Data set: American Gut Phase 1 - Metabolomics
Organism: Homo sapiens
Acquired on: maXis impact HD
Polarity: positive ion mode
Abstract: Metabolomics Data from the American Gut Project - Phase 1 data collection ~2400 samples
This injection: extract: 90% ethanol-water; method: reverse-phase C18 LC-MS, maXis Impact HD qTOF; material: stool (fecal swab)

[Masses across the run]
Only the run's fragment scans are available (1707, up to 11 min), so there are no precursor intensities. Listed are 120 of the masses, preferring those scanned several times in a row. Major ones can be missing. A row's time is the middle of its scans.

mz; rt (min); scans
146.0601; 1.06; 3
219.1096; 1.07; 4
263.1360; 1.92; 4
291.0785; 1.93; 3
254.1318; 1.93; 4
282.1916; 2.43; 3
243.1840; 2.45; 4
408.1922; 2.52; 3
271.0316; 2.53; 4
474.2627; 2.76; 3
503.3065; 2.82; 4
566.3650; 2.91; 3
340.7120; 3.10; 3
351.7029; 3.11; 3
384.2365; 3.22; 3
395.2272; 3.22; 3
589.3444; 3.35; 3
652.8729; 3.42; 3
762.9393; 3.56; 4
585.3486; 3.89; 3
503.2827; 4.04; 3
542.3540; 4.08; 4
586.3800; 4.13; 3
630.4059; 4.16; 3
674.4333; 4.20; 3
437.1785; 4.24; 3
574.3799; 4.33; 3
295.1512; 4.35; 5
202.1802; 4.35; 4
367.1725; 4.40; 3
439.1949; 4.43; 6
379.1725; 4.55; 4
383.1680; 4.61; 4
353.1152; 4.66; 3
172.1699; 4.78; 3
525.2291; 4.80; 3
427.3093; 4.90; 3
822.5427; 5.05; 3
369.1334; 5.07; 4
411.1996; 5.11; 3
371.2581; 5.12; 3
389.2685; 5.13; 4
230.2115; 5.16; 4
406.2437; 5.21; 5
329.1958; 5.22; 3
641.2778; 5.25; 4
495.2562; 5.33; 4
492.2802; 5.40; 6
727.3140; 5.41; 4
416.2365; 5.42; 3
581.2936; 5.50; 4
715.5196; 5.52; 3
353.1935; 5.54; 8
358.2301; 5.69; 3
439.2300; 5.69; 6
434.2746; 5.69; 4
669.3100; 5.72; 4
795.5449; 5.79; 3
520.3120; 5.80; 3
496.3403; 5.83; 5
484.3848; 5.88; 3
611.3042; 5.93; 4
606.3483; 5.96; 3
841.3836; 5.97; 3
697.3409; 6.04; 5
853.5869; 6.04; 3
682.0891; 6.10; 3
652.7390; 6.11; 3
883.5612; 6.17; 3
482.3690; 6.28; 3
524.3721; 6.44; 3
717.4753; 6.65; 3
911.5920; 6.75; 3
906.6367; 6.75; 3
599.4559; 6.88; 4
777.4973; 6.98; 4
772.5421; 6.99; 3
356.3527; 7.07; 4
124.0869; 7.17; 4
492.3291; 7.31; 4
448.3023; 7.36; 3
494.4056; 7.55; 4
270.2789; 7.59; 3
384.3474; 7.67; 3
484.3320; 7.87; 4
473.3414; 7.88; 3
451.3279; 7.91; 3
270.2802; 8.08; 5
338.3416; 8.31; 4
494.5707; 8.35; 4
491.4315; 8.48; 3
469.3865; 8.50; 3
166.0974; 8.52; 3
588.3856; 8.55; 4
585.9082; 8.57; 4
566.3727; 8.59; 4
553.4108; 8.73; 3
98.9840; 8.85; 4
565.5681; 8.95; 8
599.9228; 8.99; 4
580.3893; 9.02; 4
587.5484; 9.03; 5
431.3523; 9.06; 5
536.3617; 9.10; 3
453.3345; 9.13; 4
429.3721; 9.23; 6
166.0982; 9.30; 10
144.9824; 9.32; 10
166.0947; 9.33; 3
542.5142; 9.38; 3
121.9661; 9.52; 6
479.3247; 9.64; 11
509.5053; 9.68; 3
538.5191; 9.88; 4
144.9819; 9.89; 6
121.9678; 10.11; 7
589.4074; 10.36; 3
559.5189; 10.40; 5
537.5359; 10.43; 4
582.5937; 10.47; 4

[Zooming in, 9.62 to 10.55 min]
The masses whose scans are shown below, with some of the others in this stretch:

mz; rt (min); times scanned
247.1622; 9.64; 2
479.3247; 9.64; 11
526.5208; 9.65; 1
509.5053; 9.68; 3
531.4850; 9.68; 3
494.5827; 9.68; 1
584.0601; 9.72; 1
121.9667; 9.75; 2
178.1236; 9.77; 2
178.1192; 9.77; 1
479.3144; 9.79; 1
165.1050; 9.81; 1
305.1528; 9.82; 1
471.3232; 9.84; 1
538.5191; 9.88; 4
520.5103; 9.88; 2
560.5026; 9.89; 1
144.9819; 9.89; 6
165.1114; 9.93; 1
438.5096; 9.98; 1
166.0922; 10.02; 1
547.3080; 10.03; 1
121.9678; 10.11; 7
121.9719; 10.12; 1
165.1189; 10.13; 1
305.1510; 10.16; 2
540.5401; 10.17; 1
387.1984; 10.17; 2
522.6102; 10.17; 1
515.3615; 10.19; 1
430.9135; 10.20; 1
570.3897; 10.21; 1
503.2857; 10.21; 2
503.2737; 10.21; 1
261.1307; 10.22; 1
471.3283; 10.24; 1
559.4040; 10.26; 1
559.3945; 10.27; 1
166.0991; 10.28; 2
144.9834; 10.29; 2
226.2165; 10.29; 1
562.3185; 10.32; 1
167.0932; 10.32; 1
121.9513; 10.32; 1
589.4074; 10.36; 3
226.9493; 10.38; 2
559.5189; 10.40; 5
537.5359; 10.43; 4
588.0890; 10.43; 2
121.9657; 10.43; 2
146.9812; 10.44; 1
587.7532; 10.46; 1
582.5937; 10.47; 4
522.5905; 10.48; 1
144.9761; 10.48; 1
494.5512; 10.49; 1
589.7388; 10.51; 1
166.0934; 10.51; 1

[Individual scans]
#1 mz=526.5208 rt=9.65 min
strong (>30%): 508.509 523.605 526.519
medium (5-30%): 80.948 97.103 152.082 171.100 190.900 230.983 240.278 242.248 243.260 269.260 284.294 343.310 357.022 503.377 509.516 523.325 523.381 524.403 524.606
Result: Best ion formula, uncertain: C33H68NO3+.

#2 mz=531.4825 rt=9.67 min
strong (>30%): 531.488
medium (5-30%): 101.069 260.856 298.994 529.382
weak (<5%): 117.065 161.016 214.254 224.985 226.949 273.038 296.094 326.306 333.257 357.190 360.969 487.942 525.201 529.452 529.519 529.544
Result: Best ion formula, uncertain: C32H64N2NaO2+. Another ion of the same compound would help confirm this.

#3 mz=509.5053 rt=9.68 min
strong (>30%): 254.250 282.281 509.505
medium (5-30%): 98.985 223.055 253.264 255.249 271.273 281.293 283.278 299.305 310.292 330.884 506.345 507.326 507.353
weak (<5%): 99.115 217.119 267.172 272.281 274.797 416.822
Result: Best ion formula, uncertain: C32H65N2O2+. A better scan would help confirm this.

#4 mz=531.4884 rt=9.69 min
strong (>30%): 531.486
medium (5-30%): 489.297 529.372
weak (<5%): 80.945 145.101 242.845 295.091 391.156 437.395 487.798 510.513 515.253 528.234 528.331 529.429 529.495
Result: Best ion formula, uncertain: C32H64N2NaO2+. Another ion of the same compound would help confirm this.

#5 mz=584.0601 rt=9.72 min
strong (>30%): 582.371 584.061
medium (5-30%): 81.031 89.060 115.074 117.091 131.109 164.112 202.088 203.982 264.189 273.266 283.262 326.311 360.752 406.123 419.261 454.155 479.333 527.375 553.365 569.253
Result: Low-mass fragments fit 117.091 C6H13O2+, 89.060 C4H9O2+. Commonly read as 89.060 (polyethylene glycol unit), though other structures fit. No formula scored well. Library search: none.

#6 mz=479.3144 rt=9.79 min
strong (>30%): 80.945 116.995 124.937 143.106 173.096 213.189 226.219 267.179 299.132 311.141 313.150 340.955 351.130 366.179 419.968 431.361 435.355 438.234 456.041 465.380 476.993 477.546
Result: Best ion formula, uncertain: C24H48O7P+. A better scan would help confirm this.

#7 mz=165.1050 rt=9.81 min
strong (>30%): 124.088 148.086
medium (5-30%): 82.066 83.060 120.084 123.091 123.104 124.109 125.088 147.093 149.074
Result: No formula scored well. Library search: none.

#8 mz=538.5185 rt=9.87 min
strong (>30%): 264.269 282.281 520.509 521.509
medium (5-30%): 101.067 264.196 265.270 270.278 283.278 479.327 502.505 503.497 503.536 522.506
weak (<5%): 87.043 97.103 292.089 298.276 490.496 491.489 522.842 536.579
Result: Fragments are those of a ceramide. Mass fits Cer 18:1;O2/16:0, C34H67NO3, as [M+H]+. Double-bond positions are not determined.
Peak assignments: 264.269 C18H34N+; 270.278 C17H36NO+; 490.496 C33H64NO+ (CH4O2 lost); 520.509 C34H66NO2+ (H2O lost)

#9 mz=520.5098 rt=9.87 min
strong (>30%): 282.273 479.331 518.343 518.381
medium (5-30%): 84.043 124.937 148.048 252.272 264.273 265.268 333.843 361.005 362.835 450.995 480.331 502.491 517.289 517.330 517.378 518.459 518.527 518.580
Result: Composition C34H66NO2+; not identified further. A better scan would help confirm this. Much of the strong signal is not assigned to this ion.

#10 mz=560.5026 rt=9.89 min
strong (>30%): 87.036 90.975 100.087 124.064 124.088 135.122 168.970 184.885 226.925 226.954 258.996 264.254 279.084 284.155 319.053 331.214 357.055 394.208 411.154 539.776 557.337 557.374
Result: Elutes with scan 8, and together they fit one molecule, C34H67NO3, as [M+H]+ there and [M+Na]+ here. Without that clue: Best ion formula, uncertain: C36H66NO3+. A better scan would help confirm this.

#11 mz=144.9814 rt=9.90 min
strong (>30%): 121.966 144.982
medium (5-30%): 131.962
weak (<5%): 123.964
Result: Reads as inorganic or metal-containing ion. Estimated probability 0.80.

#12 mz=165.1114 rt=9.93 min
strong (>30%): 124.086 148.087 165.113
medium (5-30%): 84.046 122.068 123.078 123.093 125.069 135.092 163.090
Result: Best ion formula, uncertain: C8H13N4+. Estimated probability 0.89.
Peak assignments: 124.086 C6H10N3+ (C2H3N lost); 148.087 C8H10N3+ (NH3 lost); 165.113 C8H13N4+ precursor

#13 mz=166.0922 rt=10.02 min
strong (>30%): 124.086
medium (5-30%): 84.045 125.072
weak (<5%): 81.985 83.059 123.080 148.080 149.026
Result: No formula scored well. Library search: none.

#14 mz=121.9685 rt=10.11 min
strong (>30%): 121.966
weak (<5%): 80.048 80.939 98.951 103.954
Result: Reads as inorganic or metal-containing ion. Estimated probability 0.80.

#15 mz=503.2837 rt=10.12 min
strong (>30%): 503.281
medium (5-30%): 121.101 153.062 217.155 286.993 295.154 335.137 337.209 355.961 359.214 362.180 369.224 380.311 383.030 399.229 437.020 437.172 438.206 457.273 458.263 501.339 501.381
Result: Neutral losses: CH3NO to 458.263. Low-mass fragments fit 121.101 C9H13+. No formula scored well. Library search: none.

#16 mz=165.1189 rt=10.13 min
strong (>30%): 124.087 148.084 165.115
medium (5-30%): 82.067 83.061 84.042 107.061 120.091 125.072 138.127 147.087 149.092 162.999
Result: No formula scored well. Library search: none.

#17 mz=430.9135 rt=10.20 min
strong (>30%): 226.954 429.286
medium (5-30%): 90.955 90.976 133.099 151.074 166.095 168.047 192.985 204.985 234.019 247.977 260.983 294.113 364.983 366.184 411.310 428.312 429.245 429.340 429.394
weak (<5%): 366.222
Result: Reads as salt cluster ion. A better scan would help confirm this. Estimated probability 0.54.

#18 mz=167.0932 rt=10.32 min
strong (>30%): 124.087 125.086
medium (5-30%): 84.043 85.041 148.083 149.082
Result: C7H11N4O+; most likely C7H10N4O as [M+H]+. No structure assigned. Estimated probability 0.83.
Peak assignments: 124.087 C6H10N3+ (HNCO lost); 149.082 C7H9N4+ (H2O lost)
Candidates for C7H10N4O [M+H]+, with the chance of each: (2,6-dimethylpyrimidin-4-yl)urea, Cc1cc(NC(N)=O)nc(C)n1 (16%); other (84%)

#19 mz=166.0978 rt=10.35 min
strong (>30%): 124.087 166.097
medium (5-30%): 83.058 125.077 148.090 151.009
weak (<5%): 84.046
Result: C8H12N3O+; most likely C8H11N3O as [M+H]+. No structure assigned. Estimated probability 0.86. Class: Organonitrogen compounds. A better scan would help confirm this.
Peak assignments: 124.087 C6H10N3+ (C2H2O lost); 166.097 C8H12N3O+ precursor
Candidates for C8H11N3O [M+H]+, with the chance of each: N-(2,5-dimethylpyrimidin-4-yl)acetamide, CC(=O)Nc1nc(C)ncc1C (in silico) (6%); N-(2,6-dimethylpyrimidin-4-yl)acetamide, CC(=O)Nc1cc(C)nc(C)n1 (in silico) (5%); N-(4,6-dimethylpyrimidin-2-yl)acetamide, CC(=O)Nc1nc(C)cc(C)n1 (5%); other (84%)

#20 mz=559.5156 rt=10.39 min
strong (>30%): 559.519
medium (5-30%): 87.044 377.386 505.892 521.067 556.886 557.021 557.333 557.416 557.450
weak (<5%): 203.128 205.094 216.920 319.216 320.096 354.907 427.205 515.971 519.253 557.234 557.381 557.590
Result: Best ion formula, uncertain: C34H68N2NaO2+. Another ion of the same compound would help confirm this.

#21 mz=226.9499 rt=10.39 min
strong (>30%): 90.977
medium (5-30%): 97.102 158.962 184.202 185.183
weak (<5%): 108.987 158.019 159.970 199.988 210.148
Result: Reads as salt cluster ion. A better scan would help confirm this. Estimated probability 0.90.

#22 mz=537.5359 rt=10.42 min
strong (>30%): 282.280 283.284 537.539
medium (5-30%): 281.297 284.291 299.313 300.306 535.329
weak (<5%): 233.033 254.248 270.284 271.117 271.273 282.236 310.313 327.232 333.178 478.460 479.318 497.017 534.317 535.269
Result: Tentatively N-[2-(hexadecanoylamino)ethyl]hexadecanamide, CCCCCCCCCCCCCCCC(=O)NCCNC(=O)CCCCCCCCCCCCCCC or a related isomer (C34H68N2O2, [M+H]+). Estimated probability 0.64.
Peak assignments: 282.280 C18H36NO+; 537.539 C34H69N2O2+ precursor

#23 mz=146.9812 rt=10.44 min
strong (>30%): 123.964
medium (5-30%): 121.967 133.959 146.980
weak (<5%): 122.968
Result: Reads as inorganic or metal-containing ion. Estimated probability 0.80.

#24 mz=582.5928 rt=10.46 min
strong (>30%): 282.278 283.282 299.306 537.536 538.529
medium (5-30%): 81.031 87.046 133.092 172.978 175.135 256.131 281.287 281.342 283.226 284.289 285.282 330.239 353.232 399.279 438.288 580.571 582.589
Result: Tentatively N-[2-(hexadecanoylamino)ethyl]octadecanamide, CCCCCCCCCCCCCCCCCC(=O)NCCNC(=O)CCCCCCCCCCCCCCC or a related isomer (C36H72N2O2, [M+NH4]+). A better scan would help confirm this. Estimated probability 0.66.
Peak assignments: 175.135 C12H17N+•; 282.278 C18H36NO+; 299.306 C18H39N2O+; 537.536 C34H69N2O2+ (C2H7N lost); 538.529 C33H68N3O2+ (C3H8 lost); 582.589 C36H76N3O2+ precursor

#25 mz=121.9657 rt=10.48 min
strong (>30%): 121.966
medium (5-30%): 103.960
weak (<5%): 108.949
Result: Reads as inorganic or metal-containing ion. A better scan would help confirm this. Estimated probability 0.68.

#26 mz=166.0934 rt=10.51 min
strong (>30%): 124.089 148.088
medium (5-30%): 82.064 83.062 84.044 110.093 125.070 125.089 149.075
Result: Low-mass fragments fit 84.044 C4H6NO+, 82.064 C5H8N+. No formula scored well. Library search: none.

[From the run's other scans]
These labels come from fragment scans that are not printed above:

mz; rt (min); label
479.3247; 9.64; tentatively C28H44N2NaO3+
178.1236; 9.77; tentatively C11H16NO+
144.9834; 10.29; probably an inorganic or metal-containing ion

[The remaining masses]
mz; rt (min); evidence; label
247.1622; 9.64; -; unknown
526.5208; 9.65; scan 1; tentatively C33H68NO3+
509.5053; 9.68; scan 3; tentatively C32H65N2O2+
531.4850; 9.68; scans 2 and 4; tentatively C32H64N2NaO2+
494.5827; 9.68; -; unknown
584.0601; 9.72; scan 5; unknown
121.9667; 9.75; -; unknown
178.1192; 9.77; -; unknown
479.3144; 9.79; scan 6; tentatively C24H48O7P+
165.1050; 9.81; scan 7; unknown
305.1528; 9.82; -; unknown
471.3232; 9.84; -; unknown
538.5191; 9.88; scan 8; Cer 18:1;O2/16:0, C34H67NO3 [M+H]+
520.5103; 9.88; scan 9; probably C34H66NO2+ (the spectrum may be mixed)
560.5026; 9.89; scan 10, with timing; tentatively C36H66NO3+, though it may just be [M+Na]+ of the molecule that gives 538.5191 (Cer 18:1;O2/16:0)
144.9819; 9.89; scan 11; probably an inorganic or metal-containing ion
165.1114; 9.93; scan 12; tentatively C8H13N4+
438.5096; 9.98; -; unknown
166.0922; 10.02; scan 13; unknown
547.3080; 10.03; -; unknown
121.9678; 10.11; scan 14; probably an inorganic or metal-containing ion
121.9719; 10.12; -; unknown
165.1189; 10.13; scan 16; unknown
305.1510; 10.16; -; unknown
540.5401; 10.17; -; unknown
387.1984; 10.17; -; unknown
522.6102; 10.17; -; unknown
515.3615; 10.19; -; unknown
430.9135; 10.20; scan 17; probably a salt cluster ion
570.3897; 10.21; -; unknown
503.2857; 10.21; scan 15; unknown
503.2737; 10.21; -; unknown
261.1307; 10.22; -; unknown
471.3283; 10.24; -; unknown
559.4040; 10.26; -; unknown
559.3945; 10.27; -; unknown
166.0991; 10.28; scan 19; probably C8H11N3O [M+H]+
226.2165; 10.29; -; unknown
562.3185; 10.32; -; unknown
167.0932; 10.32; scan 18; probably C7H10N4O [M+H]+
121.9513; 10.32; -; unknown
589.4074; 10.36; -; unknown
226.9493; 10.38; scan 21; probably a salt cluster ion
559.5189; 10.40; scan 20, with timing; probably [M+Na]+ of the molecule that gives 537.5359 (tentatively N-[2-(hexadecanoylamino)ethyl]hexadecanamide or an isomer), usually a lab contaminant
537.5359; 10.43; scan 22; tentatively N-[2-(hexadecanoylamino)ethyl]hexadecanamide or an isomer, C34H68N2O2 [M+H]+, usually a lab contaminant
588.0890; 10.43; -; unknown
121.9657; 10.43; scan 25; probably an inorganic or metal-containing ion
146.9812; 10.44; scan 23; probably an inorganic or metal-containing ion
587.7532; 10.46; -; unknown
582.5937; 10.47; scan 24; tentatively N-[2-(hexadecanoylamino)ethyl]octadecanamide or an isomer, C36H72N2O2 [M+NH4]+, usually a lab contaminant
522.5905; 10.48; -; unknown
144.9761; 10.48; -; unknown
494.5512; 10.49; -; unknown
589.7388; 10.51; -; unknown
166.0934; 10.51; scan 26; unknown

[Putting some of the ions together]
- At 10.43 min, 2 masses probably come from one molecule, tentatively N-[2-(hexadecanoylamino)ethyl]hexadecanamide or an isomer (C34H68N2O2), usually a lab contaminant: 537.5359 [M+H]+ and 559.5189 [M+Na]+.